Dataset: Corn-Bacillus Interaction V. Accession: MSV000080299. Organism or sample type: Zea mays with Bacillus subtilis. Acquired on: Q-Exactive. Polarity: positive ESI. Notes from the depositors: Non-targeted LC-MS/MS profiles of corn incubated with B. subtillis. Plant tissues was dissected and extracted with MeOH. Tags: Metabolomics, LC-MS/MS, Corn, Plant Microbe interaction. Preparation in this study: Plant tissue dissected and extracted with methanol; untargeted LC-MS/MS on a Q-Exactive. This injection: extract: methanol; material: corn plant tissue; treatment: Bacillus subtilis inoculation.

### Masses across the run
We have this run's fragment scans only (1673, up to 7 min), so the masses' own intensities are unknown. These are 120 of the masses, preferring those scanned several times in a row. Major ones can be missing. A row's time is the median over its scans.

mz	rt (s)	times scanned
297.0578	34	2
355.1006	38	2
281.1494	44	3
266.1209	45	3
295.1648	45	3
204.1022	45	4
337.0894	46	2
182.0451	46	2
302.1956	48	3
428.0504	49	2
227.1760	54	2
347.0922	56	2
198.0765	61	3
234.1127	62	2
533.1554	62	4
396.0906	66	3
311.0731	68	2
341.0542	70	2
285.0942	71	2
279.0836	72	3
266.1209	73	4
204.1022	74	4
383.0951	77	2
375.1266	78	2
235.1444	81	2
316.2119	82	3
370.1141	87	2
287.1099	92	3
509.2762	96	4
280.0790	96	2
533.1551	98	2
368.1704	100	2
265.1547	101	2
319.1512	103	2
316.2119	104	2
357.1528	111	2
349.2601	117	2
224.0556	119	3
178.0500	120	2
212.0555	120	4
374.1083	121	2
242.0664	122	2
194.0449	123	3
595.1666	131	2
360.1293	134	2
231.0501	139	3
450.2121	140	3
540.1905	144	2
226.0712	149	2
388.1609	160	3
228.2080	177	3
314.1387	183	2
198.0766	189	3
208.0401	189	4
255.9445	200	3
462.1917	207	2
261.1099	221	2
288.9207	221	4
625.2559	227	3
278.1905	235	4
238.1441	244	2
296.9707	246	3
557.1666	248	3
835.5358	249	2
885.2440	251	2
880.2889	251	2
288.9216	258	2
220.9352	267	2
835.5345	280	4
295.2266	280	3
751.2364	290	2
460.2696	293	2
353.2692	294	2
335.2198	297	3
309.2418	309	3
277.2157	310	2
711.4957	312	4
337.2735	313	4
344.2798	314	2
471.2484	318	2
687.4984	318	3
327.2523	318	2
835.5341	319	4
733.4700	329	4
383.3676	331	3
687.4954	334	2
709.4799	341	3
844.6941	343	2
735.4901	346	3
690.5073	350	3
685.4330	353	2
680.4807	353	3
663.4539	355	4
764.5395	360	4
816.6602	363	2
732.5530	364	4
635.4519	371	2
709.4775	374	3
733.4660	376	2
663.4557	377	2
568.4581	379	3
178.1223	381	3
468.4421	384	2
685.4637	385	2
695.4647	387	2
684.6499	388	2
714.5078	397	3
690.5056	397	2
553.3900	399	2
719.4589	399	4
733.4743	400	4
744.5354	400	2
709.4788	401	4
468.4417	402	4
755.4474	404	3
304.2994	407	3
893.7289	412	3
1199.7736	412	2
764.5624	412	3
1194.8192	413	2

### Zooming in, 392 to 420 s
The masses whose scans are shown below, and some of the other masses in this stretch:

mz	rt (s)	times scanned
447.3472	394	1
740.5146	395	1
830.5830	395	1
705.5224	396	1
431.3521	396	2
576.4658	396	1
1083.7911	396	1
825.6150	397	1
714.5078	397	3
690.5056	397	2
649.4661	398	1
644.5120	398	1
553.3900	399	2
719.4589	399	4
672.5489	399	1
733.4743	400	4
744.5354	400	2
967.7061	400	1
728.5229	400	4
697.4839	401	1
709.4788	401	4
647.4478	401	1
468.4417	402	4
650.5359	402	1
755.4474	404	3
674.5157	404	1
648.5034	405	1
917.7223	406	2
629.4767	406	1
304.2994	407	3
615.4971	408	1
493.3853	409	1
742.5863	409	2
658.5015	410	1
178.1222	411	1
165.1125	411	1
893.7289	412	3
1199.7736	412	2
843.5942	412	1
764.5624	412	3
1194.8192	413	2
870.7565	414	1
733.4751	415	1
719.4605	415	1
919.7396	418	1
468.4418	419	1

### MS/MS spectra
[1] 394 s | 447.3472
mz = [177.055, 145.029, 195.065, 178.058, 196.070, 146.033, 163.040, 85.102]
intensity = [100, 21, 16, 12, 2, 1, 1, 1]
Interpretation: [M+H]+ of C28H46O4; a weak lead is octadecyl (E)-3-(4-hydroxy-3-methoxyphenyl)prop-2-enoate, CCCCCCCCCCCCCCCCCCOC(=O)C=Cc1ccc(O)c(OC)c1 or something close to it. Confidence 0.56. Class: Cinnamic acids and derivatives.
Peak assignments:
195.065 C10H11O4+
177.055 C10H9O3+
145.029 C9H5O2+

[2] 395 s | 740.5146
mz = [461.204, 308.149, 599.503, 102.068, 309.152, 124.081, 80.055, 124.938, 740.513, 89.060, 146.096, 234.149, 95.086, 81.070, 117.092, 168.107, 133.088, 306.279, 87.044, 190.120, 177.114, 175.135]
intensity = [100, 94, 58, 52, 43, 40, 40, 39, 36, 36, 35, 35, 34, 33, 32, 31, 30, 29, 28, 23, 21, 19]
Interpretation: By mass alone: 146.096 C10H12N+, 95.086 C7H11+, 89.060 C4H9O2+, 87.044 C4H7O2+, 81.070 C6H9+. Formula: undetermined. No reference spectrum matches.

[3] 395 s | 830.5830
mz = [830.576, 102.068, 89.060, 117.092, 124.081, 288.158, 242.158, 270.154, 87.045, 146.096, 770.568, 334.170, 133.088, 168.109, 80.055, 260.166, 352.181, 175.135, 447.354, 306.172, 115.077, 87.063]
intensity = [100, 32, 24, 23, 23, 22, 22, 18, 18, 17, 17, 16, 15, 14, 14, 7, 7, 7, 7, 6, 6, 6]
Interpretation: By mass alone: 89.060 C4H9O2+. Formula: undetermined. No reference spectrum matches.

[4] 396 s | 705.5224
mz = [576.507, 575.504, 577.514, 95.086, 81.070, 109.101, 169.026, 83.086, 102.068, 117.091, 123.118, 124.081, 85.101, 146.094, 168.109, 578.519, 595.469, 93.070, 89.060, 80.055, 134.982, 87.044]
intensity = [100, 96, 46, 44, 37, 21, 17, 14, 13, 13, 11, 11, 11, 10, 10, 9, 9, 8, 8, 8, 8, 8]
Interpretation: Ion formula C38H75NO8P+; adduct and structure open. Confidence 0.96. Class: Glycerophospholipids. The selected precursor is its M+1 isotope peak.

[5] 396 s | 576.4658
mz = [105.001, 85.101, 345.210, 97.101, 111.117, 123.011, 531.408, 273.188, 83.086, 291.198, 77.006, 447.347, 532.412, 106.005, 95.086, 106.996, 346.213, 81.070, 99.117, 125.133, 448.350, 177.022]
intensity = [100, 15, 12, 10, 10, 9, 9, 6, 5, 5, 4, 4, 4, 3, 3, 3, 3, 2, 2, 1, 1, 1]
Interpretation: Ion C32H66NO5S+, likely [M+NH4]+ of C32H62O5S; structure open. Confidence 0.81. Class: Carboxylic acids and derivatives.
Chance of each structure for C32H62O5S [M+NH4]+:
19% CCCCCCCCCCCCCCOC(=O)CCS(=O)CCC(=O)OCCCCCCCCCCCC (in silico)
81% not listed
Peak assignments:
531.408 C30H59O5S+
273.188 C15H29O2S+
123.011 C3H7O3S+
111.117 C8H15+
105.001 C3H5O2S+
97.101 C7H13+
85.101 C6H13+
83.086 C6H11+
77.006 C2H5OS+

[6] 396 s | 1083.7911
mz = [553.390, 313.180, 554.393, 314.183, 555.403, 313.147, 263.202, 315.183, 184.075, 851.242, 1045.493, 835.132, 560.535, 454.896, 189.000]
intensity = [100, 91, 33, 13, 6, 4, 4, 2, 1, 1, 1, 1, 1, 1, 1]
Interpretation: Ion formula C60H116NaO10S2+; adduct and structure open. This ion alone may not settle the call. Some main peaks are unassigned, so the spectrum may be mixed.

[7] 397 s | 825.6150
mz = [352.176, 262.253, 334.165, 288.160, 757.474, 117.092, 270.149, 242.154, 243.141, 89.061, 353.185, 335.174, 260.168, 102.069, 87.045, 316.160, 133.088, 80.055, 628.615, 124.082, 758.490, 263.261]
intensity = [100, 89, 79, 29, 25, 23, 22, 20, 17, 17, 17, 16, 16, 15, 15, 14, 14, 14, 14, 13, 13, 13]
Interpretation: By mass alone: 89.061 C4H9O2+. Formula: undetermined. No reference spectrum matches.

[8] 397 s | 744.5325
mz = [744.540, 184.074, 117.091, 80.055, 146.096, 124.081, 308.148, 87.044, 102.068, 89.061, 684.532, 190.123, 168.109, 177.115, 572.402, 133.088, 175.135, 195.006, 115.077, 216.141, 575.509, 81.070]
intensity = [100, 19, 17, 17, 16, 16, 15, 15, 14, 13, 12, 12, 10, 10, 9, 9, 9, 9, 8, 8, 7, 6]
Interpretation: By mass alone: 117.091 C6H13O2+, 87.044 C4H7O2+, 81.070 C6H9+. Formula: undetermined. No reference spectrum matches.

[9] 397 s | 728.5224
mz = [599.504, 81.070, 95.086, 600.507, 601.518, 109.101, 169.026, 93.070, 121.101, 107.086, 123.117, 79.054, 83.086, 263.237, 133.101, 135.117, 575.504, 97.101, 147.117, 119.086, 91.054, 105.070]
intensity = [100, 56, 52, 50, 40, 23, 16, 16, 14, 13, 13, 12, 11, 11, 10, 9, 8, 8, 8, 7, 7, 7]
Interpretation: [M+NH4]+ of C40H71O8P; probably CCCCCC=CCC=CCCCCCCCC(=O)OCC(COP(=O)(O)OC)OC(=O)CCCCCCCC=CCC=CCCCCC or a near isomer. Confidence 0.72.
Peak assignments:
601.518 C39H69O4+
599.504 C39H67O4+
575.504 C37H67O4+
263.237 C18H31O+
169.026 C4H10O5P+
147.117 C11H15+
135.117 C10H15+
133.101 C10H13+
123.117 C9H15+
121.101 C9H13+
119.086 C9H11+
109.101 C8H13+
107.086 C8H11+
105.070 C8H9+
97.101 C7H13+
95.086 C7H11+
93.070 C7H9+
91.054 C7H7+
83.086 C6H11+
81.070 C6H9+
79.054 C6H7+

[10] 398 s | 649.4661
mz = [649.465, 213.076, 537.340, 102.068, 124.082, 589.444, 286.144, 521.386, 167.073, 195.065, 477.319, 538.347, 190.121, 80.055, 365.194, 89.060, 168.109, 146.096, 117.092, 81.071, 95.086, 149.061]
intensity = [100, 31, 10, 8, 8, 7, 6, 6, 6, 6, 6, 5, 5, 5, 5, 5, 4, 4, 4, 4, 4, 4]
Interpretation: Ion C36H66NaO8+, likely [M+Na]+ of C36H66O8; structure open. Confidence 0.87. Class: Carboxylic acids and derivatives. A better scan would help confirm this.
Peak assignments:
649.465 C36H66NaO8+ (precursor)
589.444 C34H62NaO6+
537.340 C28H50NaO8+
521.386 C31H53O6+
477.319 C26H46NaO6+
365.194 C18H30NaO6+
213.076 C10H13O5+
195.065 C10H11O4+
95.086 C7H11+
81.071 C6H9+

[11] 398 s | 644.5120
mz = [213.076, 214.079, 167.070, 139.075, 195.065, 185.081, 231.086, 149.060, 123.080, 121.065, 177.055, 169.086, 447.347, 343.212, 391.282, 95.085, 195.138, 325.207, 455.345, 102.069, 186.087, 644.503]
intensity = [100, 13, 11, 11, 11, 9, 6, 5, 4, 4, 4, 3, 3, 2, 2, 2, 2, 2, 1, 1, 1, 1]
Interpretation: Appears at about the same time as scan 10, and the two masses fit one molecule, C36H66O8, as [M+Na]+ there and [M+NH4]+ here. That would make the ion C36H70NO8+.
Peak assignments:
644.503 C36H70NO8+ (precursor)
231.086 C10H15O6+
213.076 C10H13O5+
195.065 C10H11O4+
185.081 C9H13O4+
167.070 C9H11O3+
149.060 C9H9O2+
139.075 C8H11O2+
123.080 C8H11O+

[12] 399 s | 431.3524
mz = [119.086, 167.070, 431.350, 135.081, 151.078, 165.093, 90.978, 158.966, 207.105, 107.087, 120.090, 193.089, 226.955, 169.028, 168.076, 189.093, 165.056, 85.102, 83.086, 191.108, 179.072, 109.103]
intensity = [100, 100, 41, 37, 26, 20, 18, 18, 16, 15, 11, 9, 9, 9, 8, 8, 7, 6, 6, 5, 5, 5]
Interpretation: Tentative composition C28H47O3+. A better scan would help confirm this. Confidence 0.76.
Chance of each structure for C28H46O3 [M+H]+:
10% CC(=CCC1=C(O)C(C)=C(C)C(=O)C1=O)CCCC(C)CCCC(C)CCCC(C)C
9% CC1=C(C)C2=C(CCC(C)(CCCC(C)CCCC(C)CCCC(C)C)O2)C(=O)C1=O
81% not listed
Peak assignments:
431.350 C28H47O3+ (precursor)
191.108 C12H15O2+
167.070 C9H11O3+
135.081 C9H11O+
119.086 C9H11+
85.102 C6H13+
83.086 C6H11+

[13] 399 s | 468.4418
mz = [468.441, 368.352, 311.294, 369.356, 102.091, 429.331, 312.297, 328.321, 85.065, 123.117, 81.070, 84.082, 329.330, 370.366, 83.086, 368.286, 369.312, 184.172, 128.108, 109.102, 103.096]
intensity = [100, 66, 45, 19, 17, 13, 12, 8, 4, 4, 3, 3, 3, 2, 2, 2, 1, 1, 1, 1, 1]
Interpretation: [M+H]+ of C29H57NO3; a weak lead is CCCCCCCCCCCCCCCCCC(=O)OCCN1C(C)(C)CC(O)CC1(C)C or something close to it. Confidence 0.61. Class: Fatty Acyls.
Peak assignments:
468.441 C29H58NO3+ (precursor)
368.352 C23H46NO2+
328.321 C20H42NO2+
311.294 C20H39O2+
123.117 C9H15+
102.091 C5H12NO+
85.065 C5H9O+
81.070 C6H9+

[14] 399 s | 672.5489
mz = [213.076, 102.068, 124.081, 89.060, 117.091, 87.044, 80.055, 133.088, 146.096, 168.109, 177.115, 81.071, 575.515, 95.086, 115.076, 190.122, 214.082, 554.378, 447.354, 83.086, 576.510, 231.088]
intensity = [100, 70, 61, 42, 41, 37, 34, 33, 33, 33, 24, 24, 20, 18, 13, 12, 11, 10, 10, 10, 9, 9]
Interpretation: By mass alone: 117.091 C6H13O2+, 115.076 C6H11O2+, 95.086 C7H11+, 89.060 C4H9O2+, 87.044 C4H7O2+, 83.086 C6H11+. Formula: undetermined. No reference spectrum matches.

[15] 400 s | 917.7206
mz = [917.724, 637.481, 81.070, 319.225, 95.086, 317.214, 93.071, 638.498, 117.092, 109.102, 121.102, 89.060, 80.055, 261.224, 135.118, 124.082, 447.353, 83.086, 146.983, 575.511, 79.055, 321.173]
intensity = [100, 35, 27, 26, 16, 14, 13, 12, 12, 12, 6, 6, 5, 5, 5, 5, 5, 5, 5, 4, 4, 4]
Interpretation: Tentative composition C57H98NaO7+. A better scan would help confirm this. Confidence 0.70.
Peak assignments:
917.724 C57H98NaO7+ (precursor)
319.225 C18H32NaO3+
121.102 C9H13+
95.086 C7H11+
93.071 C7H9+
83.086 C6H11+
81.070 C6H9+
79.055 C6H7+

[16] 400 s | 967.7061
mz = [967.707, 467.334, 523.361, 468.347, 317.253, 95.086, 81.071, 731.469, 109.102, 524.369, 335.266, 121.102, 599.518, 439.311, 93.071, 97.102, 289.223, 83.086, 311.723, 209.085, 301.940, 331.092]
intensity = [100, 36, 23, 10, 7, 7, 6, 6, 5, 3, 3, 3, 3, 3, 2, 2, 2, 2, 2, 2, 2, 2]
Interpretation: By mass alone: 95.086 C7H11+, 83.086 C6H11+. Formula: undetermined. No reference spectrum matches.

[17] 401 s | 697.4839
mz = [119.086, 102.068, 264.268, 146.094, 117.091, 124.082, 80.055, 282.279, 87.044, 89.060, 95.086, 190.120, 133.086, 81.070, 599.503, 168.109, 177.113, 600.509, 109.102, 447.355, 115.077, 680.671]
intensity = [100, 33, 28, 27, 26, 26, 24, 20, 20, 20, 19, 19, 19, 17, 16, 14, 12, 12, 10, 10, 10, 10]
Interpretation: By mass alone: 133.086 C6H13O3+, 119.086 C9H11+, 117.091 C6H13O2+, 95.086 C7H11+, 89.060 C4H9O2+, 87.044 C4H7O2+, 81.070 C6H9+. Formula: undetermined. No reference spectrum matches.

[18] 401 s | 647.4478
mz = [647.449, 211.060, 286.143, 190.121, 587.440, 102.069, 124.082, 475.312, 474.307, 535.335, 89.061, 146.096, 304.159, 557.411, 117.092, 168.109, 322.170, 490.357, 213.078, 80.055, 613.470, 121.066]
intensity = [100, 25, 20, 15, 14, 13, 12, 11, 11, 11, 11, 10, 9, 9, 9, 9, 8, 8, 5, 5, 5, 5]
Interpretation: Ion formula C36H64NaO8+; adduct and structure open. A better scan would help confirm this.

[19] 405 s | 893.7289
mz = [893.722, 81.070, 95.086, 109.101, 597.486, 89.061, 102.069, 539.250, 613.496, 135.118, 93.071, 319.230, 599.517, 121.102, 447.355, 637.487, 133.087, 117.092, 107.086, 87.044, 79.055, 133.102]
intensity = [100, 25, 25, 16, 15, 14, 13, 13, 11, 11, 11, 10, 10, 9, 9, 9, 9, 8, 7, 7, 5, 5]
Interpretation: By mass alone: 109.101 C8H13+, 107.086 C8H11+, 95.086 C7H11+, 87.044 C4H7O2+, 81.070 C6H9+, 79.055 C6H7+. Formula: undetermined. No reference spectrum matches.

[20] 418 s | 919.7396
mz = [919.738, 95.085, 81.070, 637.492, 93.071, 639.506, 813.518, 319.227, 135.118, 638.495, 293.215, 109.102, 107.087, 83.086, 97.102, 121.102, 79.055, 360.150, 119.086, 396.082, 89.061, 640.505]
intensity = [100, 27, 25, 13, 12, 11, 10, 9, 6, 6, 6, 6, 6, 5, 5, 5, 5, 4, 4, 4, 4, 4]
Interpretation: By mass alone: 121.102 C9H13+, 119.086 C9H11+, 95.085 C7H11+, 83.086 C6H11+, 81.070 C6H9+. Formula: undetermined. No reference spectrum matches.

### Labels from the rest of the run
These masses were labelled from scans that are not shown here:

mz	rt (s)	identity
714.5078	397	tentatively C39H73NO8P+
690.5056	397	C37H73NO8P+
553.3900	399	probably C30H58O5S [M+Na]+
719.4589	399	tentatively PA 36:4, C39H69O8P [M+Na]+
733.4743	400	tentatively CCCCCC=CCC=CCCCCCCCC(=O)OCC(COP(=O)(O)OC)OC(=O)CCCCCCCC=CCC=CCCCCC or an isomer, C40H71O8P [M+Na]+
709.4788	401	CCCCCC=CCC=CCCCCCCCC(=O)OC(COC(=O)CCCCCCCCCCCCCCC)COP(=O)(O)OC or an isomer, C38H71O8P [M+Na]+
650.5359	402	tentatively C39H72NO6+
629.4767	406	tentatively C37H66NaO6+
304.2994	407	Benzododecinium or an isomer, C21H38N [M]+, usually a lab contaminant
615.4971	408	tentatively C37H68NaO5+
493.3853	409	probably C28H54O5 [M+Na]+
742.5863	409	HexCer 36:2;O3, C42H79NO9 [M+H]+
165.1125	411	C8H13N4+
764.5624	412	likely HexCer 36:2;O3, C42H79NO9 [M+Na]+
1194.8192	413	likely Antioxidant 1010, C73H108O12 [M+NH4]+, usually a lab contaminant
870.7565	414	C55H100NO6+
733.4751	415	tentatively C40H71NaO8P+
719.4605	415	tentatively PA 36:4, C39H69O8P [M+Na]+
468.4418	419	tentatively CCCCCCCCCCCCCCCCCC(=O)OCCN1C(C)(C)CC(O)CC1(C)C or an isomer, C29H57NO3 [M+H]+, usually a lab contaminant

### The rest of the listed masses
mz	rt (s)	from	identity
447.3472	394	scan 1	tentatively octadecyl (E)-3-(4-hydroxy-3-methoxyphenyl)prop-2-enoate or an isomer, C28H46O4 [M+H]+
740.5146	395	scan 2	unlabelled
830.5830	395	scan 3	unlabelled
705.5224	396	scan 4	perhaps an isotope peak of C38H75NO8P+
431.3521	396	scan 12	tentatively C28H47O3+
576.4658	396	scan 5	probably C32H62O5S [M+NH4]+
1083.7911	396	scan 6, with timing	probably [2M+Na]+ of the molecule that gives 553.3900 (C30H58O5S)
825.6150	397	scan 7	unlabelled
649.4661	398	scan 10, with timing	probably [M+Na]+ of the molecule that gives 644.5120 (C36H66O8)
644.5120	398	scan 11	probably C36H66O8 [M+NH4]+
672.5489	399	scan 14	unlabelled
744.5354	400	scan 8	unlabelled
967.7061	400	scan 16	unlabelled
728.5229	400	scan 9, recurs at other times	likely CCCCCC=CCC=CCCCCCCCC(=O)OCC(COP(=O)(O)OC)OC(=O)CCCCCCCC=CCC=CCCCCC or an isomer, C40H71O8P [M+NH4]+ (perhaps background, or a peak's tail)
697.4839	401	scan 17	unlabelled
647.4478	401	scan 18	probably C36H64NaO8+
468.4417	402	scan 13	tentatively CCCCCCCCCCCCCCCCCC(=O)OCCN1C(C)(C)CC(O)CC1(C)C or an isomer, C29H57NO3 [M+H]+, usually a lab contaminant
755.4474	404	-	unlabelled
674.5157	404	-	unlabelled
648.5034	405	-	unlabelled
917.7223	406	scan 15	tentatively C57H98NaO7+
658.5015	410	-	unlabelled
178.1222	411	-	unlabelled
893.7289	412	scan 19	unlabelled
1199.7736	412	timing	probably [M+Na]+ of the molecule that gives 1194.8192 (likely Antioxidant 1010), usually a lab contaminant
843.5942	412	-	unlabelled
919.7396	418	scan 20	unlabelled

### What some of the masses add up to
- At 398 s, 2 masses probably come from one molecule, C36H66O8: 644.5120 [M+NH4]+ and 649.4661 [M+Na]+.
- At 399 s, 2 masses probably come from one molecule, C30H58O5S: 553.3900 [M+Na]+ and 1083.7911 [2M+Na]+.
- At 413 s, 2 masses probably come from one molecule, likely Antioxidant 1010 (C73H108O12), usually a lab contaminant: 1194.8192 [M+NH4]+ and 1199.7736 [M+Na]+.